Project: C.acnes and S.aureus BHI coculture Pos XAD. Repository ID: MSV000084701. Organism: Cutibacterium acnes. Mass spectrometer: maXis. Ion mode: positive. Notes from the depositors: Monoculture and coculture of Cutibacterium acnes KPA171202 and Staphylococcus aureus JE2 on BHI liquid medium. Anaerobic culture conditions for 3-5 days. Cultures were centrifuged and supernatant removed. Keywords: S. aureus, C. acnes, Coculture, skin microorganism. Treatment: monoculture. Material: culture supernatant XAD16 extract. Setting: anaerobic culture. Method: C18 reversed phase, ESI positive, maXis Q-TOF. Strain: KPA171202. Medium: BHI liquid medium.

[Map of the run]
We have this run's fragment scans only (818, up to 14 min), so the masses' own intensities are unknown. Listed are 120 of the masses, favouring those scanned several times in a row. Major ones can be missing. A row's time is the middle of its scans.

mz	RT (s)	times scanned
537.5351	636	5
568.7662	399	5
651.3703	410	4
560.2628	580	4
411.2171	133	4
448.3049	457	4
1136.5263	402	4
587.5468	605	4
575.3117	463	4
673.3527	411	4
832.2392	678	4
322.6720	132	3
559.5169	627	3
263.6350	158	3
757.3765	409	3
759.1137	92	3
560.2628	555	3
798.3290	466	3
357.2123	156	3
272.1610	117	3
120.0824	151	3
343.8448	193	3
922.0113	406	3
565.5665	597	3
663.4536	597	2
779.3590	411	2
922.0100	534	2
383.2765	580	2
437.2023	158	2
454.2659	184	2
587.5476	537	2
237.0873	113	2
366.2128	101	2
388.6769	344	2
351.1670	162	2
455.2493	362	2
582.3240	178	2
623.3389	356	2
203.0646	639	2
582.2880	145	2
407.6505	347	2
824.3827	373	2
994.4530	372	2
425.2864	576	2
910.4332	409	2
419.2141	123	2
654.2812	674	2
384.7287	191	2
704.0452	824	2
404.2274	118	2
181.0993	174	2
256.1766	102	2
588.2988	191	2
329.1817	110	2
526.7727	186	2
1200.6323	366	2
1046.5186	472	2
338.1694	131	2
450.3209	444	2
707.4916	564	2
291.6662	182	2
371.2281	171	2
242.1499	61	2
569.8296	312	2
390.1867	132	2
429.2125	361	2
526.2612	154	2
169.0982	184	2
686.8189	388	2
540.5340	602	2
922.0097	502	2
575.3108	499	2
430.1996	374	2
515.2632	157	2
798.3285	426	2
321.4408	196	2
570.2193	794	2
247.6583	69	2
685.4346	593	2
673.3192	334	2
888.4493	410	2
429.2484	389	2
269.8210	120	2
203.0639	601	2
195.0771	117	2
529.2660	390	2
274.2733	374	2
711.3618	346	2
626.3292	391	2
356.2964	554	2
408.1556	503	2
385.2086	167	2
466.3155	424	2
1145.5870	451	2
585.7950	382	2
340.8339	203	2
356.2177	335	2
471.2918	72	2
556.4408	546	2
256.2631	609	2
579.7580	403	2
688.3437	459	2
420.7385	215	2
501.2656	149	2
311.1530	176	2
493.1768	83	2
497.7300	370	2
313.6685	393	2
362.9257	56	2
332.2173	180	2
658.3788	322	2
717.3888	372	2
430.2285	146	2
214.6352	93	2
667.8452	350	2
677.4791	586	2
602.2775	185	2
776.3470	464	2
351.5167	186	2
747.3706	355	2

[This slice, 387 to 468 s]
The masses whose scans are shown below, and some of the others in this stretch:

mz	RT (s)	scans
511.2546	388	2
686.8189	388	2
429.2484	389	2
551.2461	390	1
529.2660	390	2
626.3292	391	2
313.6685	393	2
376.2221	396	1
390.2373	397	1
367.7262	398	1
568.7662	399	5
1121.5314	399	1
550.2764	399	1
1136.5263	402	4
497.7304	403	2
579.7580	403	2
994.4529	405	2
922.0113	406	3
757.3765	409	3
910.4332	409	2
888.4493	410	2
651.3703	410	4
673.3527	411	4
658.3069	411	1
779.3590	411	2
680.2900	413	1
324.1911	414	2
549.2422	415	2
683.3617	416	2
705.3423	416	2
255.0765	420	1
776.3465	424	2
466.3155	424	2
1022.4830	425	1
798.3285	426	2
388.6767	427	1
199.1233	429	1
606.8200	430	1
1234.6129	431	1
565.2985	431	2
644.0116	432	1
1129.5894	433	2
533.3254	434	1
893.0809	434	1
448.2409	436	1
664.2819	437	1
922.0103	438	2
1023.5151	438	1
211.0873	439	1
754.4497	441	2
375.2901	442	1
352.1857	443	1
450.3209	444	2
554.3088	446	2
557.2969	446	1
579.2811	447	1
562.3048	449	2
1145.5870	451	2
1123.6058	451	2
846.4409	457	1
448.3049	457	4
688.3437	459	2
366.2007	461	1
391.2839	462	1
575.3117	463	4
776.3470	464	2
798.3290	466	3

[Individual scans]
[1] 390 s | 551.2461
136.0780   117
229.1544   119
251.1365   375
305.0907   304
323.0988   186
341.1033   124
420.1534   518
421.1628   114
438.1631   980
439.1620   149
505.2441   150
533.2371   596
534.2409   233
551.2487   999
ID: Losses from the precursor: H2O to 533.2371, CH2O2 to 505.2441.

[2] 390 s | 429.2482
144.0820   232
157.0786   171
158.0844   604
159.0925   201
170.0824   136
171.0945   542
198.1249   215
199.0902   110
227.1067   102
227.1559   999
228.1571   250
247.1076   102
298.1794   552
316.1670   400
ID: C23H33N4O4+; most likely C23H32N4O4 as [M+H]+. No structure assigned.
Assigned peaks:
- 316.1670 = C17H22N3O3+
- 298.1794 = C17H22N4O+•
- 247.1076 = C13H15N2O3+
- 227.1559 = C15H19N2+
- 227.1067 = C15H15O2+
- 198.1249 = C9H16N3O2+
- 170.0824 = C8H12NO3+
- 159.0925 = C10H11N2+
- 158.0844 = C10H10N2+•
- 144.0820 = C10H10N+

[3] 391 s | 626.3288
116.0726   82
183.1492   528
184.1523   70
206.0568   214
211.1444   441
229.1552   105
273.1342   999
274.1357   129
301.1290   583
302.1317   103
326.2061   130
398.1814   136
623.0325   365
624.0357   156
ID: C31H44N7O7+; most likely C31H43N7O7 as [M+H]+. No structure assigned.
Assigned peaks:
- 301.1290 = C14H21O7+
- 273.1342 = C13H21O6+
- 229.1552 = C11H21N2O3+
- 211.1444 = C11H19N2O2+
- 206.0568 = C9H8N3O3+
- 183.1492 = C10H19N2O+

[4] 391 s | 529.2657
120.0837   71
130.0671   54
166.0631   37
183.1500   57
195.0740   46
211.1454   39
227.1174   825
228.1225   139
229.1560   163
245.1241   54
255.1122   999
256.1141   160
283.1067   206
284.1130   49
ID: Best ion formula, uncertain: C27H37N4O7+. This ion alone may not settle the call.
Assigned peaks:
- 283.1067 = C13H17NO6+•
- 255.1122 = C12H17NO5+•
- 229.1560 = C11H21N2O3+
- 227.1174 = C11H17NO4+•
- 195.0740 = C4H11N4O5+
- 183.1500 = C10H19N2O+

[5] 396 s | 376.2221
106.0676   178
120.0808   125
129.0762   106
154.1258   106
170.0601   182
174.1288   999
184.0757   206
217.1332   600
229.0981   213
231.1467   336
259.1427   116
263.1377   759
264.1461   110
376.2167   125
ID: Best ion formula, uncertain: C20H30N3O4+. This scan alone may not settle the call.

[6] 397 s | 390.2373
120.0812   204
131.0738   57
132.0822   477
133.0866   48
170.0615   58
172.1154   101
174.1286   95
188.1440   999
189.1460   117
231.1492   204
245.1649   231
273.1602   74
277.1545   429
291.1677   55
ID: Best ion formula, uncertain: C21H32N3O4+.
Assigned peaks:
- 277.1545 = C15H21N2O3+
- 273.1602 = C16H21N2O2+
- 245.1649 = C15H21N2O+
- 231.1492 = C14H19N2O+
- 188.1440 = C13H18N+
- 174.1286 = C12H16N+
- 170.0615 = C11H8NO+
- 132.0822 = C9H10N+
- 120.0812 = C8H10N+

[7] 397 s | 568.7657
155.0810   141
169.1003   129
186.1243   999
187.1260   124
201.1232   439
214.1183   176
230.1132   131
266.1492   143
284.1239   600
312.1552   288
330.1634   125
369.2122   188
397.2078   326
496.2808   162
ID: Not annotated.

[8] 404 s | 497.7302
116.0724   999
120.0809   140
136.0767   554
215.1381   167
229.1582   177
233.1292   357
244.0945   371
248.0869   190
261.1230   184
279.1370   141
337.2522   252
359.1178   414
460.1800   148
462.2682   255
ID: Low-mass fragments fit 136.0767 C8H10NO+, 120.0809 C8H10N+. Commonly read as 136.0767 (tyrosine immonium), though other structures fit.

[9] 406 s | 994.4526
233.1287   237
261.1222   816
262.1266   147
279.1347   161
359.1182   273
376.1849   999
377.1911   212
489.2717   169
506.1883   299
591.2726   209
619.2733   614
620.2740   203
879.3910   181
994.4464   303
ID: Best ion formula, uncertain: C47H64N9O15+.
Assigned peaks:
- 994.4464 = precursor
- 279.1347 = C14H19N2O4+
- 261.1222 = C10H13N8O+
- 233.1287 = C13H17N2O2+

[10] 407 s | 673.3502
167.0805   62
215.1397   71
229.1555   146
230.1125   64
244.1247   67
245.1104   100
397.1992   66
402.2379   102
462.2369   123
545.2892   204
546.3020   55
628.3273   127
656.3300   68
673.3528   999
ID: C31H50N6NaO9+; most likely C31H50N6O9 as [M+Na]+. No structure assigned. This scan alone may not settle the call.
Assigned peaks:
- 673.3528 = precursor
- 656.3300 = C31H47N5NaO9+
- 245.1104 = C5H17N4O7+
- 230.1125 = C7H17N3NaO4+
- 229.1555 = C11H21N2O3+
- 215.1397 = C10H19N2O3+
- 167.0805 = C6H12N2NaO2+

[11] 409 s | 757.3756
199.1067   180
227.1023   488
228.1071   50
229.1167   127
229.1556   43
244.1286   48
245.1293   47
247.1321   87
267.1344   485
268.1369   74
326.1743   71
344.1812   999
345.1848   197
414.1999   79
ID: Best ion formula, uncertain: C37H53N6O11+.
Assigned peaks:
- 267.1344 = C13H19N2O4+
- 247.1321 = C11H15N6O+
- 245.1293 = C14H17N2O2+
- 229.1556 = C11H21N2O3+
- 229.1167 = C8H15N5O3+•
- 199.1067 = C7H13N5O2+•

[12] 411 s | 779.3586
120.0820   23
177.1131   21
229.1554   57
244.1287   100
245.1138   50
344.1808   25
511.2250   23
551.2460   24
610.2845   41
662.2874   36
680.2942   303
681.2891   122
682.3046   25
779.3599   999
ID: Best ion formula, uncertain: C37H52N6NaO11+. This ion alone may not settle the call.
Assigned peaks:
- 779.3599 = precursor
- 662.2874 = C34H40N5O9+
- 244.1287 = C8H19N3NaO4+
- 229.1554 = C11H21N2O3+
- 120.0820 = C8H10N+

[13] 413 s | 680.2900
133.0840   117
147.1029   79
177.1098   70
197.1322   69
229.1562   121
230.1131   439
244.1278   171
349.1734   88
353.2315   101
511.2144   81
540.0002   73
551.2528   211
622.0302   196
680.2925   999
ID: Losses from the precursor: C5H7NO3 to 551.2528. Low-mass fragments fit 147.1029 C7H15O3+.

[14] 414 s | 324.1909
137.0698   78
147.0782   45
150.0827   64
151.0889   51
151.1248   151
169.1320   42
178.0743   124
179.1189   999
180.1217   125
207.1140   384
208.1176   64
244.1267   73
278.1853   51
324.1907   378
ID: C16H26N3O4+; most likely C16H25N3O4 as [M+H]+. No structure assigned. Class: Carboxylic acids and derivatives. This scan alone may not settle the call.
Assigned peaks:
- 324.1907 = precursor
- 207.1140 = C11H15N2O2+
- 179.1189 = C10H15N2O+
- 178.0743 = C9H10N2O2+•

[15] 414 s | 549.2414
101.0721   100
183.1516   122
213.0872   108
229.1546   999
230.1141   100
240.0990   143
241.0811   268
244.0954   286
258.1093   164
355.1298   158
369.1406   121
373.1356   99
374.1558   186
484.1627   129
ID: Low-mass fragments fit 101.0721 C4H9N2O+.

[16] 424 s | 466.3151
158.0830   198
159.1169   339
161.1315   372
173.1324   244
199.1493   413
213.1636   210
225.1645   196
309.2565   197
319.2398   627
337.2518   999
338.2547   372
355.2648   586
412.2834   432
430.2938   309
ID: Composition C26H44NO6+; not identified further.

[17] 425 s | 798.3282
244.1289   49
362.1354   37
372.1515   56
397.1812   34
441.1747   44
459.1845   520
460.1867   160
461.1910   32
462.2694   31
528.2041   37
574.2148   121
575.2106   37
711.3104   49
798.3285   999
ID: C35H49N7NaO13+; most likely C35H49N7O13 as [M+Na]+. No structure assigned. Class: Polypeptides. This ion alone may not settle the call.

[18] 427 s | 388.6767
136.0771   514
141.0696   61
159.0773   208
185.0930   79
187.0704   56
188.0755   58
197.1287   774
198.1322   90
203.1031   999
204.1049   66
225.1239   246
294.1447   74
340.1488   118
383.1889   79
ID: Low-mass fragments fit 159.0773 C6H11N2O3+, 136.0771 C8H10NO+. Commonly read as 136.0771 (tyrosine immonium), though other structures fit.

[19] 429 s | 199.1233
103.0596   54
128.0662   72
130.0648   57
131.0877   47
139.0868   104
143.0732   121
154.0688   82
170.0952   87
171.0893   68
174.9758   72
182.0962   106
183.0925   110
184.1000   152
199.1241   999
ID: C13H15N2+; most likely C13H14N2 as [M+H]+. No structure assigned.

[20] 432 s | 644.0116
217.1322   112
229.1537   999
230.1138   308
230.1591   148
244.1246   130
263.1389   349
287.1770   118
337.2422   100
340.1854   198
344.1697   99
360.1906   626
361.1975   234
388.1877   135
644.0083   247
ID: Not annotated.

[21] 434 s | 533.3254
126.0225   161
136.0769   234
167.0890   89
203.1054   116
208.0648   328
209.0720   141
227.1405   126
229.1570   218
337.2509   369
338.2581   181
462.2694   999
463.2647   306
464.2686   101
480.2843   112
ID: C26H49N2O7S+; most likely C26H45NO7S as [M+NH4]+. No structure assigned. Class: Steroids and steroid derivatives.
Chance of each structure for C26H45NO7S [M+NH4]+:
- 0.09 CC(CCC(=O)NCCS(=O)(=O)O)C1C(O)CC2C3C(O)CC4CC(O)CCC4(C)C3CCC21C
- 0.08 CC(CCC(=O)NCCS(=O)(=O)O)C1CCC2C3(O)CCC4CC(O)CCC4(C)C3CC(O)C12C
- 0.08 Taurocholic acid, CC(CCC(=O)NCCS(=O)(=O)O)C1CCC2C3C(O)CC4CC(O)CCC4(C)C3CC(O)C12C
- 0.75 none of these
Assigned peaks:
- 463.2647 = C25H39N2O4S+
- 462.2694 = C26H40NO4S+
- 338.2581 = C19H34N2O3+•
- 337.2509 = C19H33N2O3+
- 229.1570 = C11H21N2O3+
- 227.1405 = C11H19N2O3+
- 209.0720 = C13H9N2O+
- 208.0648 = C7H14NO4S+
- 167.0890 = C10H15S+
- 136.0769 = C8H10NO+
- 126.0225 = C2H8NO3S+

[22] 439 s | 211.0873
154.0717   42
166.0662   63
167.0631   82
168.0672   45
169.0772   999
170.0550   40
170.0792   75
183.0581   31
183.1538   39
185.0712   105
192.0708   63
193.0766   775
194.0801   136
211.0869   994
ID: [M+H]+ of C13H10N2O; best candidate, uncertain: 1-acetyl beta carboline, CC(=O)c1nccc2c1[nH]c1ccccc12. This scan alone may not settle the call.
Chance of each structure for C13H10N2O [M+H]+:
- 0.53 1-acetyl beta carboline, CC(=O)c1nccc2c1[nH]c1ccccc12
- 0.04 1-(9H-pyrido[3,4-b]indol-3-yl)ethanone, CC(=O)c1cc2c(cn1)[nH]c1ccccc12
- 0.43 none of these
Assigned peaks:
- 211.0869 = precursor
- 193.0766 = C13H9N2+
- 185.0712 = C11H9N2O+
- 169.0772 = C11H9N2+
- 166.0662 = C12H8N+

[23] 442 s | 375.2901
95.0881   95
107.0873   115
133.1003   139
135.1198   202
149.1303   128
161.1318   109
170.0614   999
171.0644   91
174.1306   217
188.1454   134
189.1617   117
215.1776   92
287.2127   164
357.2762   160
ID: Best ion formula, uncertain: C24H39O3+. This scan alone may not settle the call. Some main peaks are unassigned, so the spectrum may be mixed.

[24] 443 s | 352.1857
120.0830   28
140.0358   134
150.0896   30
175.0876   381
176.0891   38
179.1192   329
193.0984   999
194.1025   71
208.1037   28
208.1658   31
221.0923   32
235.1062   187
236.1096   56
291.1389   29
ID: Best ion formula, uncertain: C17H26N3O5+.
Assigned peaks:
- 193.0984 = C10H13N2O2+
- 179.1192 = C10H15N2O+
- 175.0876 = C10H11N2O+
- 140.0358 = C6H6NO3+

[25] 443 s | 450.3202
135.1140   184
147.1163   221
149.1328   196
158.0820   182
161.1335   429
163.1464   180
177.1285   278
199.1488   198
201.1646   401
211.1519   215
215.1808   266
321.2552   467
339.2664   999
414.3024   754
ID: Composition C26H44NO5+; not identified further.

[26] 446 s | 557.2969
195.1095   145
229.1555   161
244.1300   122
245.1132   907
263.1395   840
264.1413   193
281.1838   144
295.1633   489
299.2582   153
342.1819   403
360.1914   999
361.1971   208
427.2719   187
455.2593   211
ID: C29H41N4O7+; most likely C29H40N4O7 as [M+H]+. No structure assigned. Class: Polypeptides. This scan alone may not settle the call.
Assigned peaks:
- 342.1819 = C19H24N3O3+
- 295.1633 = C10H23N4O6+
- 281.1838 = C10H25N4O5+
- 263.1395 = C14H19N2O3+
- 245.1132 = C10H17N2O5+
- 244.1300 = C10H18N3O4+
- 229.1555 = C11H21N2O3+
- 195.1095 = C5H15N4O4+

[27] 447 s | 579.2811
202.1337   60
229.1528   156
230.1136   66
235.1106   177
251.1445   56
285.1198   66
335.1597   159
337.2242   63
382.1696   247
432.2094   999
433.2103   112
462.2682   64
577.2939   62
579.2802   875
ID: Elutes with scan 26, and together they fit one molecule, C29H40N4O7, as [M+H]+ there and [M+Na]+ here. The ion is then C29H40N4NaO7+.

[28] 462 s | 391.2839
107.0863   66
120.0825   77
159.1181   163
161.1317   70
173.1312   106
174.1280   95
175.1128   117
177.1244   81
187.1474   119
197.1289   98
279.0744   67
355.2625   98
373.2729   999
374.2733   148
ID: Composition C24H39O4+; not identified further.

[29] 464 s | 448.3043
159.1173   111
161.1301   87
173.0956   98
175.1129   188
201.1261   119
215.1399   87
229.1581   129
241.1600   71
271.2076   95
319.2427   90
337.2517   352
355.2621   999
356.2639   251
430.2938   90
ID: Composition C26H42NO5+; not identified further. This scan alone may not settle the call.

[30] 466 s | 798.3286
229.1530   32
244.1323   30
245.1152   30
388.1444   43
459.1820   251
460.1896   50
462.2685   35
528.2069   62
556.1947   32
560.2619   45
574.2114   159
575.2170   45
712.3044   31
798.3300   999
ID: C35H49N7NaO13+; most likely C35H49N7O13 as [M+Na]+. No structure assigned. Class: Polypeptides. This ion alone may not settle the call.
Assigned peaks:
- 798.3300 = precursor
- 229.1530 = C9H22N2NaO3+

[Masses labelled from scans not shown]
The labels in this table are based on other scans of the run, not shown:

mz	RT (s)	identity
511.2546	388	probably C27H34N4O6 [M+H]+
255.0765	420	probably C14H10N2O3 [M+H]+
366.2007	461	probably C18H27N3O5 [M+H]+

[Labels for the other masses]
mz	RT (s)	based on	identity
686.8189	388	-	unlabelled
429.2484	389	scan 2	probably C23H32N4O4 [M+H]+
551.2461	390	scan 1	unlabelled
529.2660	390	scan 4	tentatively C27H37N4O7+
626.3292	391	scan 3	probably C31H43N7O7 [M+H]+
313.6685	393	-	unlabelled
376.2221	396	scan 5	tentatively C20H30N3O4+
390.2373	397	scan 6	tentatively C21H32N3O4+
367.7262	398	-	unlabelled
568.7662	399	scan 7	unlabelled
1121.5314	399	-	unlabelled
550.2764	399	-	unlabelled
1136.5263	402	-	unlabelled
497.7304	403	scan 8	unlabelled
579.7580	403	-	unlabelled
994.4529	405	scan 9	tentatively C47H64N9O15+
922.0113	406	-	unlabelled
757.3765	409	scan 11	tentatively C37H53N6O11+
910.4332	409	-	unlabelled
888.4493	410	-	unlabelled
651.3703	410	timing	probably [M+H]+ of the molecule that gives 673.3527 (C31H50N6O9)
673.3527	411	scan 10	probably C31H50N6O9 [M+Na]+
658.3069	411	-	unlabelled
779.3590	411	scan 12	tentatively C37H52N6NaO11+
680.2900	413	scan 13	unlabelled
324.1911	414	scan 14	probably C16H25N3O4 [M+H]+
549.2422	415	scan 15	unlabelled
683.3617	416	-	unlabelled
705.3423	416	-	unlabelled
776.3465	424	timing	probably [M+H]+ of the molecule that gives 798.3285 (C35H49N7O13)
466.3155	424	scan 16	probably C26H44NO6+
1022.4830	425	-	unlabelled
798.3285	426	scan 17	probably C35H49N7O13 [M+Na]+
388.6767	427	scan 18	unlabelled
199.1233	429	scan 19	probably C13H14N2 [M+H]+
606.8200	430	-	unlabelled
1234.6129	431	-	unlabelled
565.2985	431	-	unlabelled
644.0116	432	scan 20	unlabelled
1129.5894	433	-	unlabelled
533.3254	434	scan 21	probably C26H45NO7S [M+NH4]+
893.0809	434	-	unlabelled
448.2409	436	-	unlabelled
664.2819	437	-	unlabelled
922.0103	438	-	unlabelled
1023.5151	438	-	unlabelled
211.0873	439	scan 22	tentatively 1-acetyl beta carboline, C13H10N2O [M+H]+
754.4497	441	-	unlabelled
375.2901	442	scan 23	tentatively C24H39O3+ (the spectrum may be mixed)
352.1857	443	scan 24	tentatively C17H26N3O5+
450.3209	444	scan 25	probably C26H44NO5+
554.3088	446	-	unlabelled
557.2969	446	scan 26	probably C29H40N4O7 [M+H]+
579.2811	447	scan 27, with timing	probably [M+Na]+ of the molecule that gives 557.2969 (C29H40N4O7)
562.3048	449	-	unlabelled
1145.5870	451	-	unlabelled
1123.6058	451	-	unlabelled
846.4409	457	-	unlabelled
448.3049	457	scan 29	probably C26H42NO5+
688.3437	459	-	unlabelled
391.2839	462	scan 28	probably C24H39O4+
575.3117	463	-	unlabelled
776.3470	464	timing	probably [M+H]+ of the molecule that gives 798.3290 (C35H49N7O13)
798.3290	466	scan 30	probably C35H49N7O13 [M+Na]+

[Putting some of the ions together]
- At 411 s, 2 masses probably come from one molecule, C31H50N6O9: 673.3527 [M+Na]+ and 651.3703 [M+H]+.
- At 426 s, 2 masses probably come from one molecule, C35H49N7O13: 798.3285 [M+Na]+ and 776.3465 [M+H]+.
- At 446 s, 2 masses probably come from one molecule, C29H40N4O7: 557.2969 [M+H]+ and 579.2811 [M+Na]+.
- At 466 s, 2 masses probably come from one molecule, C35H49N7O13: 798.3290 [M+Na]+ and 776.3470 [M+H]+.